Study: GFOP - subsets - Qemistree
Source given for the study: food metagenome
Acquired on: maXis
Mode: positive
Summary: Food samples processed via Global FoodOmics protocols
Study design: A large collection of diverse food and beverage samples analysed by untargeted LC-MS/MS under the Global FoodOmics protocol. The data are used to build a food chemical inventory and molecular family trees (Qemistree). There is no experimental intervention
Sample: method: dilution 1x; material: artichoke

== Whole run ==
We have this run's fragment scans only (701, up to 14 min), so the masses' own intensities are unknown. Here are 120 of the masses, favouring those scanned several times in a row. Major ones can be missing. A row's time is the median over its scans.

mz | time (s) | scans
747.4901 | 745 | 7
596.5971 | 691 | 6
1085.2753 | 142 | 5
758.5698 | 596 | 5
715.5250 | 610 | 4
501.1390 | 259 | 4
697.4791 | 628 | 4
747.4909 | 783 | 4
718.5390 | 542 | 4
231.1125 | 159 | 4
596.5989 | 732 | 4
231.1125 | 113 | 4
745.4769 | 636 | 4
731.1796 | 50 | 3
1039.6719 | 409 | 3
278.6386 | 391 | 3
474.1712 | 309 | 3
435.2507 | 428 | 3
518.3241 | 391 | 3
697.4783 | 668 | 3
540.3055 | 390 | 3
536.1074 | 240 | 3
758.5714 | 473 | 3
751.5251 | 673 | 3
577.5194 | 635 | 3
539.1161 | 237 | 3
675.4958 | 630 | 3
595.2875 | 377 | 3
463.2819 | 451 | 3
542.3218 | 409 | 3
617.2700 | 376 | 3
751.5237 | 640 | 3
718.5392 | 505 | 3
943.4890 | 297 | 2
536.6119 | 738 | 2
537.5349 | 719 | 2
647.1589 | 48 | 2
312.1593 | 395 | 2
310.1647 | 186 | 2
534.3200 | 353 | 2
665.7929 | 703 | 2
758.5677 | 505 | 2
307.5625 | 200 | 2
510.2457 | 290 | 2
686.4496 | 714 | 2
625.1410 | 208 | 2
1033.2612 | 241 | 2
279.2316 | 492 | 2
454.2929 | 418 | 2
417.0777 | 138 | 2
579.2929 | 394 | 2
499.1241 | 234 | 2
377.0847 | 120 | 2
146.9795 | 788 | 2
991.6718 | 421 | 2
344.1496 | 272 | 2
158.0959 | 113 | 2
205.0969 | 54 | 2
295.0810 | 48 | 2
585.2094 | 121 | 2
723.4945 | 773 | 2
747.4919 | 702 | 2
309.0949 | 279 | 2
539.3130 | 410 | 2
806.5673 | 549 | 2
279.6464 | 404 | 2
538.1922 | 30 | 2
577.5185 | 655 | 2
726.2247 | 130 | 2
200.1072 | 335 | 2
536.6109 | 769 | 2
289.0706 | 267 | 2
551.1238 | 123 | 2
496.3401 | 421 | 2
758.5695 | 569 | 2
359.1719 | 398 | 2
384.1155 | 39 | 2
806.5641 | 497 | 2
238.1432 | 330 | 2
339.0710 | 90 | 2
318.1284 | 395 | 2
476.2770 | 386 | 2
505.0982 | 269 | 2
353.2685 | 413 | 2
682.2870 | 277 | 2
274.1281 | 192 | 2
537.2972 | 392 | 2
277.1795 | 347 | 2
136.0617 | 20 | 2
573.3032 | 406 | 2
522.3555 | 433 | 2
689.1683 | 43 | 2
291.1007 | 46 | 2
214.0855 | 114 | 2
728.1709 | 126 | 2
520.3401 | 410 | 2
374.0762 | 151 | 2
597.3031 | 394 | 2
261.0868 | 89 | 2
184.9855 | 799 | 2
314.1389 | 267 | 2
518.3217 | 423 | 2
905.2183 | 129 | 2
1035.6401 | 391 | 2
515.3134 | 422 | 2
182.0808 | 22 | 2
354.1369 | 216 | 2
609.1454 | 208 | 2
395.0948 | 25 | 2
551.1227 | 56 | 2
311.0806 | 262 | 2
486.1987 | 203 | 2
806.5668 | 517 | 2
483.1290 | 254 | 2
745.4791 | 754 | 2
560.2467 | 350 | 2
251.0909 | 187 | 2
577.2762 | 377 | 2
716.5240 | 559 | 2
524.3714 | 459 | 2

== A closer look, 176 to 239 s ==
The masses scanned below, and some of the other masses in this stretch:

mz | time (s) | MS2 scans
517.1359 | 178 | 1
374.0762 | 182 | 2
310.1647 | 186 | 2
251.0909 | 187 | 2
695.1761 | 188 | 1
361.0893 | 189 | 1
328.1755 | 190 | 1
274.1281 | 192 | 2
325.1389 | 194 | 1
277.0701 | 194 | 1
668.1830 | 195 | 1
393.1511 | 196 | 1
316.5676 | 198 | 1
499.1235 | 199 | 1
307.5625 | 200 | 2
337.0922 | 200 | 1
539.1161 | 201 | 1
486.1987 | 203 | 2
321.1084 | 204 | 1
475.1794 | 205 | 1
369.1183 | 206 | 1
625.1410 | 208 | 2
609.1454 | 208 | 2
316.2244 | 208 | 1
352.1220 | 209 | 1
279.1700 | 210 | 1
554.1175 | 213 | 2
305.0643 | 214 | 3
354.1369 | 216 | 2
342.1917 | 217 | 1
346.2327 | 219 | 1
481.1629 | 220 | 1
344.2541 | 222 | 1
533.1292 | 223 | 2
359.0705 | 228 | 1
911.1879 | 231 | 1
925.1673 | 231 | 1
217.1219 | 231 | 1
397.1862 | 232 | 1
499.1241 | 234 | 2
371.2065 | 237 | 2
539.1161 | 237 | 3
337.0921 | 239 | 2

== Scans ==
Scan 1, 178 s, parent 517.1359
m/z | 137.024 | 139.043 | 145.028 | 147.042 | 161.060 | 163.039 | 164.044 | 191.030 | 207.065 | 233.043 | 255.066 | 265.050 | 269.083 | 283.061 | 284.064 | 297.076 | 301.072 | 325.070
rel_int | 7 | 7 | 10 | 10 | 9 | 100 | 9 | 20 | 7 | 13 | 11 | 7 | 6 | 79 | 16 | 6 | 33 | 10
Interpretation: [M+H]+ of C25H24O12; a weak lead is Isochlorogenic acid A, O=C(C=Cc1ccc(O)c(O)c1)OC1CC(O)(C(=O)O)CC(OC(=O)C=Cc2ccc(O)c(O)c2)C1O or something close to it. Confidence 0.54.
Ranked candidates for C25H24O12 [M+H]+:
  Isochlorogenic acid A, O=C(C=Cc1ccc(O)c(O)c1)OC1CC(O)(C(=O)O)CC(OC(=O)C=Cc2ccc(O)c(O)c2)C1O: 0.12
  O=C(O)C1(O)CC(O)C(O)(C(=O)C=Cc2ccc(O)c(O)c2)C(O)(C(=O)C=Cc2ccc(O)c(O)c2)C1: 0.12
  Cynarin, O=C(C=Cc1ccc(O)c(O)c1)OC1CC(OC(=O)C=Cc2ccc(O)c(O)c2)(C(=O)O)CC(O)C1O: 0.07
  3,4-di-O-caffeoylquinic acid, O=C(C=Cc1ccc(O)c(O)c1)OC1CC(O)(C(=O)O)CC(O)C1OC(=O)C=Cc1ccc(O)c(O)c1: 0.07
  O=C(C=Cc1ccc(O)c(O)c1)C1C(O)C(O)(C(=O)C=Cc2ccc(O)c(O)c2)C(O)CC1(O)C(=O)O: 0.06
  other: 0.56
Assigned peaks:
  137.024 C7H5O3+
  145.028 C9H5O2+
  161.060 C10H9O2+
  163.039 C9H7O3+
  207.065 C11H11O4+
  233.043 C12H9O5+
  265.050 C16H9O4+
  283.061 C16H11O5+
  297.076 C17H13O5+
  301.072 C16H13O6+
  325.070 C18H13O6+

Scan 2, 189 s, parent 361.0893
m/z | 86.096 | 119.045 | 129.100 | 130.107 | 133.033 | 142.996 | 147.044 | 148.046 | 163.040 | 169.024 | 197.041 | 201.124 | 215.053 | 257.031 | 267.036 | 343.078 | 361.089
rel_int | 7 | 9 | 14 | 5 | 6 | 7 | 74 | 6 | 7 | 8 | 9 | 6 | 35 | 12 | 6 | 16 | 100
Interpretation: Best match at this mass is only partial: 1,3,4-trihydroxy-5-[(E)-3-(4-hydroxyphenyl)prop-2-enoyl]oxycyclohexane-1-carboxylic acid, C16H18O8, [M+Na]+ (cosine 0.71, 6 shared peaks). No confident formula. Losses from the precursor: H2O to 343.078. Fragments with one fitting formula: 86.096 C5H12N+.

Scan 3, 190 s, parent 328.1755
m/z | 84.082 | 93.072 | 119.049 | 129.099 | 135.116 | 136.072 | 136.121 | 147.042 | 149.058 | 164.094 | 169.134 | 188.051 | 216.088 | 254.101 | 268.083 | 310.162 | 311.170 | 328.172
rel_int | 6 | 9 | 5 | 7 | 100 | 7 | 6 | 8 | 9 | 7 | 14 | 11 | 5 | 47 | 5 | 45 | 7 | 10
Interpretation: Likely formula C16H25NO6 ([M+H]+, ion C16H26NO6+). Confidence 0.85.
Assigned peaks:
  119.049 C8H7O+
  135.116 C10H15+
  254.101 C12H16NO5+
  310.162 C16H24NO5+
  328.172 precursor

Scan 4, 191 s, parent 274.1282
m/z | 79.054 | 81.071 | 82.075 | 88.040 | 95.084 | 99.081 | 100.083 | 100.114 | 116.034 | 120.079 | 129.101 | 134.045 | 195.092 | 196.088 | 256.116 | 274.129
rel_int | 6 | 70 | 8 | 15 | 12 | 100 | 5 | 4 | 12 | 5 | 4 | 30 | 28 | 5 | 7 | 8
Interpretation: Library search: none. No confident formula. Fragments with one fitting formula: 116.034 C4H6NO3+, 99.081 C6H11O+, 88.040 C3H6NO2+, 79.054 C6H7+.

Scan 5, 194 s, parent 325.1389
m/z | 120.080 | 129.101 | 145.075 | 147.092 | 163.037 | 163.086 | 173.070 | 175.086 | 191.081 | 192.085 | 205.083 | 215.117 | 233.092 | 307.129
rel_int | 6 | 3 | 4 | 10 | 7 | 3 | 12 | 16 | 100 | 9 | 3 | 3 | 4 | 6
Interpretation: [M+H]+ of C15H20N2O6, probably Quinoxalinedione + 2Methyl +, Cc1cc2[nH]c(=O)c(=O)n(CC(O)C(O)C(O)CO)c2cc1C. Confidence 0.78.
Ranked candidates for C15H20N2O6 [M+H]+:
  Quinoxalinedione + 2Methyl +, Cc1cc2[nH]c(=O)c(=O)n(CC(O)C(O)C(O)CO)c2cc1C: 0.78
  Cc1cc2[nH]c(=O)c(=O)[nH]c2c(CC(O)C(O)C(O)CO)c1C: 0.05
  other: 0.17
Assigned peaks:
  120.080 C8H10N+
  145.075 C9H9N2+
  147.092 C9H11N2+
  173.070 C10H9N2O+
  175.086 C10H11N2O+
  191.081 C10H11N2O2+ (*n1c(=O)c(=O)[nH]c2cc(C)c(C)cc21)
  233.092 C12H13N2O3+ (*C(O)Cn1c(=O)c(=O)[nH]c2cc(C)c(C)cc21)
  307.129 C15H19N2O5+

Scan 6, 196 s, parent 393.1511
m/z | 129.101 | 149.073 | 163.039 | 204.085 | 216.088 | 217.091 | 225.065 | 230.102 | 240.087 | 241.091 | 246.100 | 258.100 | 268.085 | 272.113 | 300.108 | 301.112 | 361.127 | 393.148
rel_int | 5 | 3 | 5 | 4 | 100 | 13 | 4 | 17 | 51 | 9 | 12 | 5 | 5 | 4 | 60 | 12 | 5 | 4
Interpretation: Tentatively COC(=O)NC(C(=O)OC)C(O)Cc1c(C)nc2n(C)c3nc[nH]c3c(=O)n12 (C16H20N6O6, [M+H]+). Confidence 0.65.
Ranked candidates for C16H20N6O6 [M+H]+:
  COC(=O)NC(C(=O)OC)C(O)Cc1c(C)nc2n(C)c3nc[nH]c3c(=O)n12: 0.65
  COC(=O)NC(CC(O)c1c(C)nc2n(C)c3nc[nH]c3c(=O)n12)C(=O)OC (in silico): 0.03
  other: 0.32
Assigned peaks:
  163.039 C9H7O3+
  216.088 C10H10N5O+
  246.100 C13H14N2O3+•
  300.108 C14H14N5O3+
  393.148 precursor

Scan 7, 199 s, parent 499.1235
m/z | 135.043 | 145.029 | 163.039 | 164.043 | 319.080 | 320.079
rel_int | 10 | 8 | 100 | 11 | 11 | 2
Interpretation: Tentatively Isochlorogenic acid A, O=C(C=Cc1ccc(O)c(O)c1)OC1CC(O)(C(=O)O)CC(OC(=O)C=Cc2ccc(O)c(O)c2)C1O (C25H24O12, [M+H-H2O]+). Confidence 0.65. Class: Organooxygen compounds.
Ranked candidates:
  Isochlorogenic acid A, O=C(C=Cc1ccc(O)c(O)c1)OC1CC(O)(C(=O)O)CC(OC(=O)C=Cc2ccc(O)c(O)c2)C1O as [M+H-H2O]+: 0.65
  3,4-di-O-caffeoylquinic acid, O=C(C=Cc1ccc(O)c(O)c1)OC1CC(O)(C(=O)O)CC(O)C1OC(=O)C=Cc1ccc(O)c(O)c1 as [M+H-H2O]+: 0.06
  Cynarin, O=C(C=Cc1ccc(O)c(O)c1)OC1CC(OC(=O)C=Cc2ccc(O)c(O)c2)(C(=O)O)CC(O)C1O as [M+H-H2O]+: 0.06
  3,4-Dicaffeoyl-1,5-quinolactone, O=C(C=Cc1ccc(O)c(O)c1)OC1CC2(O)CC(OC2=O)C1OC(=O)C=Cc1ccc(O)c(O)c1 as [M+H]+: 0.05
  other: 0.18
Assigned peaks:
  145.029 C9H5O2+
  163.039 C9H7O3+
  319.080 C16H15O7+

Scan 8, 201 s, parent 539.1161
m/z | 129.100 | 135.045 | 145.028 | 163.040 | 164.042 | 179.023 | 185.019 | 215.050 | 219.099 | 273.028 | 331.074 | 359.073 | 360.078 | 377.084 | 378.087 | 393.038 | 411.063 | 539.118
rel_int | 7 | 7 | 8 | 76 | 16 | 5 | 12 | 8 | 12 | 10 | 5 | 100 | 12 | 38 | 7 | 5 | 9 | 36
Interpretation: [M+Na]+ of C25H24O12; a weak lead is Isochlorogenic acid A, O=C(C=Cc1ccc(O)c(O)c1)OC1CC(O)(C(=O)O)CC(OC(=O)C=Cc2ccc(O)c(O)c2)C1O or something close to it. Another ion of the same compound would help confirm this. Confidence 0.66.
Assigned peaks:
  145.028 C9H5O2+
  163.040 C9H7O3+
  219.099 C11H16NaO3+
  359.073 C16H16NaO8+
  539.118 precursor

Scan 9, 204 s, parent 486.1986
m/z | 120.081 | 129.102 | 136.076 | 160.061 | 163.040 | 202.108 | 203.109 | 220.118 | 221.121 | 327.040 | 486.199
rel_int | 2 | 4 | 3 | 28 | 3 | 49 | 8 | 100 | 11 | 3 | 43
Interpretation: Likely formula C23H27N5O7 ([M+H]+, ion C23H28N5O7+). This scan alone may not settle the call. Confidence 0.82.
Ranked candidates for C23H27N5O7 [M+H]+:
  CC(=CCNc1ncnc2nc[nH]c12)COC1OC(COC(=O)c2ccccc2)C(O)C(O)C1O (in silico): 0.12
  CC(=CCNc1ncnc2nc[nH]c12)COC1OC(CO)C(O)C(O)C1OC(=O)c1ccccc1 (in silico): 0.03
  other: 0.85
Assigned peaks:
  129.102 C6H13N2O+
  160.061 C7H6N5+
  486.199 precursor

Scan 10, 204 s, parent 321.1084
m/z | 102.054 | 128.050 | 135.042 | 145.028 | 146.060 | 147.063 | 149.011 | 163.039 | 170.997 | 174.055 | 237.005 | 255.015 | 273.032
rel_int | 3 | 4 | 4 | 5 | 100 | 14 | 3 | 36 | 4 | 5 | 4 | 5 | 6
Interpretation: Ion formula probably C15H17N2O6+. Confidence 0.51.
Assigned peaks:
  128.050 C9H6N+
  145.028 C9H5O2+
  146.060 C9H8NO+
  163.039 C9H7O3+
  174.055 C10H8NO2+

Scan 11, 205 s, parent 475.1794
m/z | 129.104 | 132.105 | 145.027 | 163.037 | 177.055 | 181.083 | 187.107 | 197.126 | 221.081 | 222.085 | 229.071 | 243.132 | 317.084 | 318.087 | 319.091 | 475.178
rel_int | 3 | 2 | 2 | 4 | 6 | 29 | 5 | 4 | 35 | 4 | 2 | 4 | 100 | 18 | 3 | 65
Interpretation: Ion formula probably C19H32NaO12+. Confidence 0.70.
Assigned peaks:
  163.037 C7H8NaO3+
  177.055 C10H9O3+
  181.083 C8H14NaO3+
  221.081 C12H13O4+
  317.084 C11H18NaO9+
  475.178 precursor

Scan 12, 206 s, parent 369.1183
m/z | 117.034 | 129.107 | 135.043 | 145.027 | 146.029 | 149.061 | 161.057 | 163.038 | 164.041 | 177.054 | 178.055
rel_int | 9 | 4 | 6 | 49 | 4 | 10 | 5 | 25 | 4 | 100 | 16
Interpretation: Composition C17H21O9+; not identified further. This scan alone may not settle the call. Confidence 0.95.
Assigned peaks:
  135.043 C8H7O2+
  163.038 C9H7O3+
  177.054 C10H9O3+

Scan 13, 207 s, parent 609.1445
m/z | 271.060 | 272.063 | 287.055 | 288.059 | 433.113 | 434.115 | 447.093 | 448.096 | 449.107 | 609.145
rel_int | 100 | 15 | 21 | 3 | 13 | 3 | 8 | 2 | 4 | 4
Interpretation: Likely formula C27H28O16 ([M+H]+, ion C27H29O16+). Confidence 0.84. Class: Flavonoids.
Assigned peaks:
  271.060 C15H11O5+
  287.055 C15H11O6+
  433.113 C21H21O10+
  447.093 C21H19O11+
  449.107 C21H21O11+
  609.145 precursor

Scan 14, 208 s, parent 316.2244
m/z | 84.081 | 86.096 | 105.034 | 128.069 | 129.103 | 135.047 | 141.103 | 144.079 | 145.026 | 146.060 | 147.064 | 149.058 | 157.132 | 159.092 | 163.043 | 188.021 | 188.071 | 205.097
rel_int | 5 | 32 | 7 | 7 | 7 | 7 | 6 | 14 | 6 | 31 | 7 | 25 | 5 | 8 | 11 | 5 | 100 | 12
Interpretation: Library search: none. No confident formula. Fragments with one fitting formula: 141.103 C7H13N2O+, 86.096 C5H12N+, 84.081 C5H10N+. Possible markers: 86.096 (leucine or isoleucine immonium).

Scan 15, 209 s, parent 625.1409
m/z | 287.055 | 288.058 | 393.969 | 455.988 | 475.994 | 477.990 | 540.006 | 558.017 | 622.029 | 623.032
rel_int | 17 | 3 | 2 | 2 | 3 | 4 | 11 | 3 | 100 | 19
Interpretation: Ion formula probably C27H29O17+. This scan alone may not settle the call. Some main peaks are unassigned, so the spectrum may be mixed.

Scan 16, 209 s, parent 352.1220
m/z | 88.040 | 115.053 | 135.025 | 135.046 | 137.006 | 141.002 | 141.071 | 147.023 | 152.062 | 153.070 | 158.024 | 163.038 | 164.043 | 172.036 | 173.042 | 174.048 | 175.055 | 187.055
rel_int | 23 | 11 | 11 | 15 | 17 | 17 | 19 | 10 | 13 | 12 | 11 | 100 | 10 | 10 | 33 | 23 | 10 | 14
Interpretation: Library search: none. No confident formula. Fragments with one fitting formula: 115.053 C9H7+.

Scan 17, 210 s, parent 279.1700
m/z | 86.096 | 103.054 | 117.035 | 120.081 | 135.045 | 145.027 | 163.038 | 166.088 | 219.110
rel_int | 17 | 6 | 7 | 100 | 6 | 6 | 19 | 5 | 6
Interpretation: [M+H]+ of C15H22N2O3; a weak lead is H-Phe-Leu-OH, CC(C)CC(NC(=O)C(N)Cc1ccccc1)C(=O)O or something close to it. Confidence 0.53. Class: Carboxylic acids and derivatives.
Assigned peaks:
  86.096 C5H12N+
  103.054 C8H7+
  120.081 C8H10N+
  135.045 C8H7O2+
  163.038 C9H7O3+

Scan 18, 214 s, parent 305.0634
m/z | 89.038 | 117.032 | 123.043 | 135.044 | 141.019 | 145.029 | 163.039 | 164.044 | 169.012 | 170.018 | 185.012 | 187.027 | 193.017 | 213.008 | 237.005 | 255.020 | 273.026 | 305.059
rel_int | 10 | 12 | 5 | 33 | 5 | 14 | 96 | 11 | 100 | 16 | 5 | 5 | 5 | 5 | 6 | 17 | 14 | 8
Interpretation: Ion formula probably C15H13O7+. Possibly formed in the source. Confidence 0.82.
Assigned peaks:
  89.038 C7H5+
  123.043 C7H7O2+
  135.044 C8H7O2+
  141.019 C6H5O4+
  145.029 C9H5O2+
  163.039 C9H7O3+
  169.012 C7H5O5+

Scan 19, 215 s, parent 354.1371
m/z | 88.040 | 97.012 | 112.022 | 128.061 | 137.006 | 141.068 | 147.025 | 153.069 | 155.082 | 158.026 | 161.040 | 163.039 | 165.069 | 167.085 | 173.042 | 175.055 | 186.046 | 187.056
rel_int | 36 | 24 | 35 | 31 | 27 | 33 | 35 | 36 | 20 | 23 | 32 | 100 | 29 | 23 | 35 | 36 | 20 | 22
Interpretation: Ion formula probably C17H24NO5S+. This scan alone may not settle the call. Confidence 0.75.
Assigned peaks:
  112.022 C5H6NS+
  128.061 C10H8+•
  137.006 C7H5OS+
  153.069 C12H9+
  158.026 C6H8NO2S+
  163.039 C9H7O3+
  165.069 C13H9+
  167.085 C13H11+
  173.042 C11H9S+
  187.056 C12H11S+

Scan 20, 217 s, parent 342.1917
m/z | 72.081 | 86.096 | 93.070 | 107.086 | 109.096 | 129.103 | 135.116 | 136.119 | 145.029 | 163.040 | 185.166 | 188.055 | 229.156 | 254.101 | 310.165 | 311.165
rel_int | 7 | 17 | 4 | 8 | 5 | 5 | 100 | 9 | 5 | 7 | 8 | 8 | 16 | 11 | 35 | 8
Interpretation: Ion formula probably C17H28NO6+. Confidence 0.78.
Assigned peaks:
  72.081 C4H10N+
  86.096 C5H12N+
  107.086 C8H11+
  135.116 C10H15+
  188.055 C7H10NO5+
  254.101 C12H16NO5+
  310.165 C16H24NO5+

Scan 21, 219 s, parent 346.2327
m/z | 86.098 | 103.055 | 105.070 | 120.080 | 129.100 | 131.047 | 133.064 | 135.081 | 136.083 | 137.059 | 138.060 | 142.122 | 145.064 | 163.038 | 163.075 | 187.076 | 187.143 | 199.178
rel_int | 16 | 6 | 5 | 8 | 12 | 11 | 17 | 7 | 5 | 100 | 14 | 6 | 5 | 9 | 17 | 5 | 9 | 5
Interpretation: Ion formula probably C16H32N3O5+. This scan alone may not settle the call. Confidence 0.72.
Ranked candidates for C16H31N3O5 [M+H]+:
  Thr-Ile-Leu, CCC(C)C(NC(=O)C(N)C(C)O)C(=O)NC(CC(C)C)C(=O)O: 0.06
  Thr-Ile-Ile, CCC(C)C(NC(=O)C(NC(=O)C(N)C(C)O)C(C)CC)C(=O)O: 0.05
  Thr-Leu-Ile, CCC(C)C(NC(=O)C(CC(C)C)NC(=O)C(N)C(C)O)C(=O)O: 0.03
  Thr-Leu-Leu, CC(C)CC(NC(=O)C(CC(C)C)NC(=O)C(N)C(C)O)C(=O)O: 0.03
  other: 0.83
Assigned peaks:
  103.055 C8H7+
  105.070 C8H9+
  120.080 C8H10N+
  131.047 C7H5N3+•
  133.064 C9H9O+
  135.081 C9H11O+
  137.059 C8H9O2+
  142.122 C8H16NO+
  145.064 C10H9O+
  163.038 C9H7O3+
  163.075 C10H11O2+
  187.076 C12H11O2+
  187.143 C9H19N2O2+

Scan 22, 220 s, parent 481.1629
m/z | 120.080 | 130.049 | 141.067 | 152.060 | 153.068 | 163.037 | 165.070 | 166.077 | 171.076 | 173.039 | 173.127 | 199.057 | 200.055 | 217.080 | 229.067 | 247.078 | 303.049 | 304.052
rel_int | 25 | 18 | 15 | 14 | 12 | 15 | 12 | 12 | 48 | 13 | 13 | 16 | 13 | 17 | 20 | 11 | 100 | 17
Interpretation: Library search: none. No confident formula. Fragments with one fitting formula: 171.076 C7H11N2O3+, 130.049 C5H8NO3+, 120.080 C8H10N+. Possible markers: 120.080 (phenylalanine immonium).

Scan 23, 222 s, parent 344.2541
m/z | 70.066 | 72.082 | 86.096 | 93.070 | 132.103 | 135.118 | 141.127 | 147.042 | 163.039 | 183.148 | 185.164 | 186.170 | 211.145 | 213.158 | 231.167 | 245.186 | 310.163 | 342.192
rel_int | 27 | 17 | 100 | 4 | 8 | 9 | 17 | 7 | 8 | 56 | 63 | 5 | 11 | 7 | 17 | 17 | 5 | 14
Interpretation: Likely formula C17H33N3O4 ([M+H]+, ion C17H34N3O4+). This scan alone may not settle the call. Confidence 0.76.
Assigned peaks:
  86.096 C5H12N+
  93.070 C7H9+
  141.127 C9H17O+
  163.039 C9H7O3+
  183.148 C10H19N2O+
  185.164 C10H21N2O+
  213.158 C11H21N2O2+
  245.186 C12H25N2O3+

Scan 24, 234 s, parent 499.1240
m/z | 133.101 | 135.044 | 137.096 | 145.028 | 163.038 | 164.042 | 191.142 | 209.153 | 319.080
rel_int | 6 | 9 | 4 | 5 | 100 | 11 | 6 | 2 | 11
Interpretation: Tentatively Isochlorogenic acid A, O=C(C=Cc1ccc(O)c(O)c1)OC1CC(O)(C(=O)O)CC(OC(=O)C=Cc2ccc(O)c(O)c2)C1O (C25H24O12, [M+H-H2O]+). Confidence 0.63. Class: Organooxygen compounds.
Ranked candidates:
  Isochlorogenic acid A, O=C(C=Cc1ccc(O)c(O)c1)OC1CC(O)(C(=O)O)CC(OC(=O)C=Cc2ccc(O)c(O)c2)C1O as [M+H-H2O]+: 0.63
  3,4-di-O-caffeoylquinic acid, O=C(C=Cc1ccc(O)c(O)c1)OC1CC(O)(C(=O)O)CC(O)C1OC(=O)C=Cc1ccc(O)c(O)c1 as [M+H-H2O]+: 0.06
  Cynarin, O=C(C=Cc1ccc(O)c(O)c1)OC1CC(OC(=O)C=Cc2ccc(O)c(O)c2)(C(=O)O)CC(O)C1O as [M+H-H2O]+: 0.06
  3,4-Dicaffeoyl-1,5-quinolactone, O=C(C=Cc1ccc(O)c(O)c1)OC1CC2(O)CC(OC2=O)C1OC(=O)C=Cc1ccc(O)c(O)c1 as [M+H]+: 0.05
  other: 0.20
Assigned peaks:
  133.101 C10H13+
  135.044 C8H7O2+
  145.028 C9H5O2+
  163.038 C9H7O3+
  319.080 C16H15O7+

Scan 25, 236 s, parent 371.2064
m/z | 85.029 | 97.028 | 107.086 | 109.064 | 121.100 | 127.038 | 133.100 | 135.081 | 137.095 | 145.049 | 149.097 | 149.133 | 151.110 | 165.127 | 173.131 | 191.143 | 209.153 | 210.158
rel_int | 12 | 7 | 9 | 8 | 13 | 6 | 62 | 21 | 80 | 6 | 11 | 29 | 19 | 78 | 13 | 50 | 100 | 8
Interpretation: Likely formula C19H30O7 ([M+H]+, ion C19H31O7+). Confidence 0.89.
Assigned peaks:
  97.028 C5H5O2+
  107.086 C8H11+
  109.064 C7H9O+
  121.100 C9H13+
  127.038 C6H7O3+
  133.100 C10H13+
  135.081 C9H11O+
  137.095 C9H13O+
  145.049 C6H9O4+
  149.097 C10H13O+
  149.133 C11H17+
  165.127 C11H17O+
  173.131 C13H17+
  191.143 C13H19O+
  209.153 C13H21O2+

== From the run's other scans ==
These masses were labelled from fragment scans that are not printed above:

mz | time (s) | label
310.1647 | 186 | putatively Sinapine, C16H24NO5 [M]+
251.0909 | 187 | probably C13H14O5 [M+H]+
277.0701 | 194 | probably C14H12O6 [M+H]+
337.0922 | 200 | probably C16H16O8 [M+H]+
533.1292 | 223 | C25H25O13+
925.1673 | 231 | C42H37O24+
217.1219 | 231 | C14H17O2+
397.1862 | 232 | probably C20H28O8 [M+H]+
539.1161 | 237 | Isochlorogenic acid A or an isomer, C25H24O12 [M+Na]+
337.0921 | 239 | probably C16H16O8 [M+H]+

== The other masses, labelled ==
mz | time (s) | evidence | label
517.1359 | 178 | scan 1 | tentatively Isochlorogenic acid A or an isomer, C25H24O12 [M+H]+
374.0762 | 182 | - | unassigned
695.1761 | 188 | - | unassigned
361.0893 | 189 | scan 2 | unassigned
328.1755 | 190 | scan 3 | probably C16H25NO6 [M+H]+
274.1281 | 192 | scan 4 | unassigned
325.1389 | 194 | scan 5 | likely Quinoxalinedione + 2Methyl +, C15H20N2O6 [M+H]+
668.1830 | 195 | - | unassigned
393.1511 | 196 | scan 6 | tentatively COC(=O)NC(C(=O)OC)C(O)Cc1c(C)nc2n(C)c3nc[nH]c3c(=O)n12, C16H20N6O6 [M+H]+
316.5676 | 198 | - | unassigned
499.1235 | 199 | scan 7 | tentatively Isochlorogenic acid A, C25H24O12 [M+H-H2O]+
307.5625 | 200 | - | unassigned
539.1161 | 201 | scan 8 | tentatively Isochlorogenic acid A or an isomer, C25H24O12 [M+Na]+
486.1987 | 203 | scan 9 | probably C23H27N5O7 [M+H]+
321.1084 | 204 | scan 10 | tentatively C15H17N2O6+
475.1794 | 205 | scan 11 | tentatively C19H32NaO12+
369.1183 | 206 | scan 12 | probably C17H21O9+
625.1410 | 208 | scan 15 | tentatively C27H29O17+ (the spectrum may be mixed)
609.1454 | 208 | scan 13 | probably C27H28O16 [M+H]+
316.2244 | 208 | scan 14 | unassigned
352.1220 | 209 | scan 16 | unassigned
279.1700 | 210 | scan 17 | tentatively H-Phe-Leu-OH or an isomer, C15H22N2O3 [M+H]+
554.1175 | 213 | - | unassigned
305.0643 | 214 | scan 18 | tentatively C15H13O7+
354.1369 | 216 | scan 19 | tentatively C17H24NO5S+
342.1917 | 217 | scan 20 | tentatively C17H28NO6+
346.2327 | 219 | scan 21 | tentatively C16H32N3O5+
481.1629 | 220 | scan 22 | unassigned
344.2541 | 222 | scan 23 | probably C17H33N3O4 [M+H]+
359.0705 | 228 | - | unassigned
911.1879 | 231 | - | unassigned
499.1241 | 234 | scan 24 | tentatively Isochlorogenic acid A, C25H24O12 [M+H-H2O]+
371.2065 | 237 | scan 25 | probably C19H30O7 [M+H]+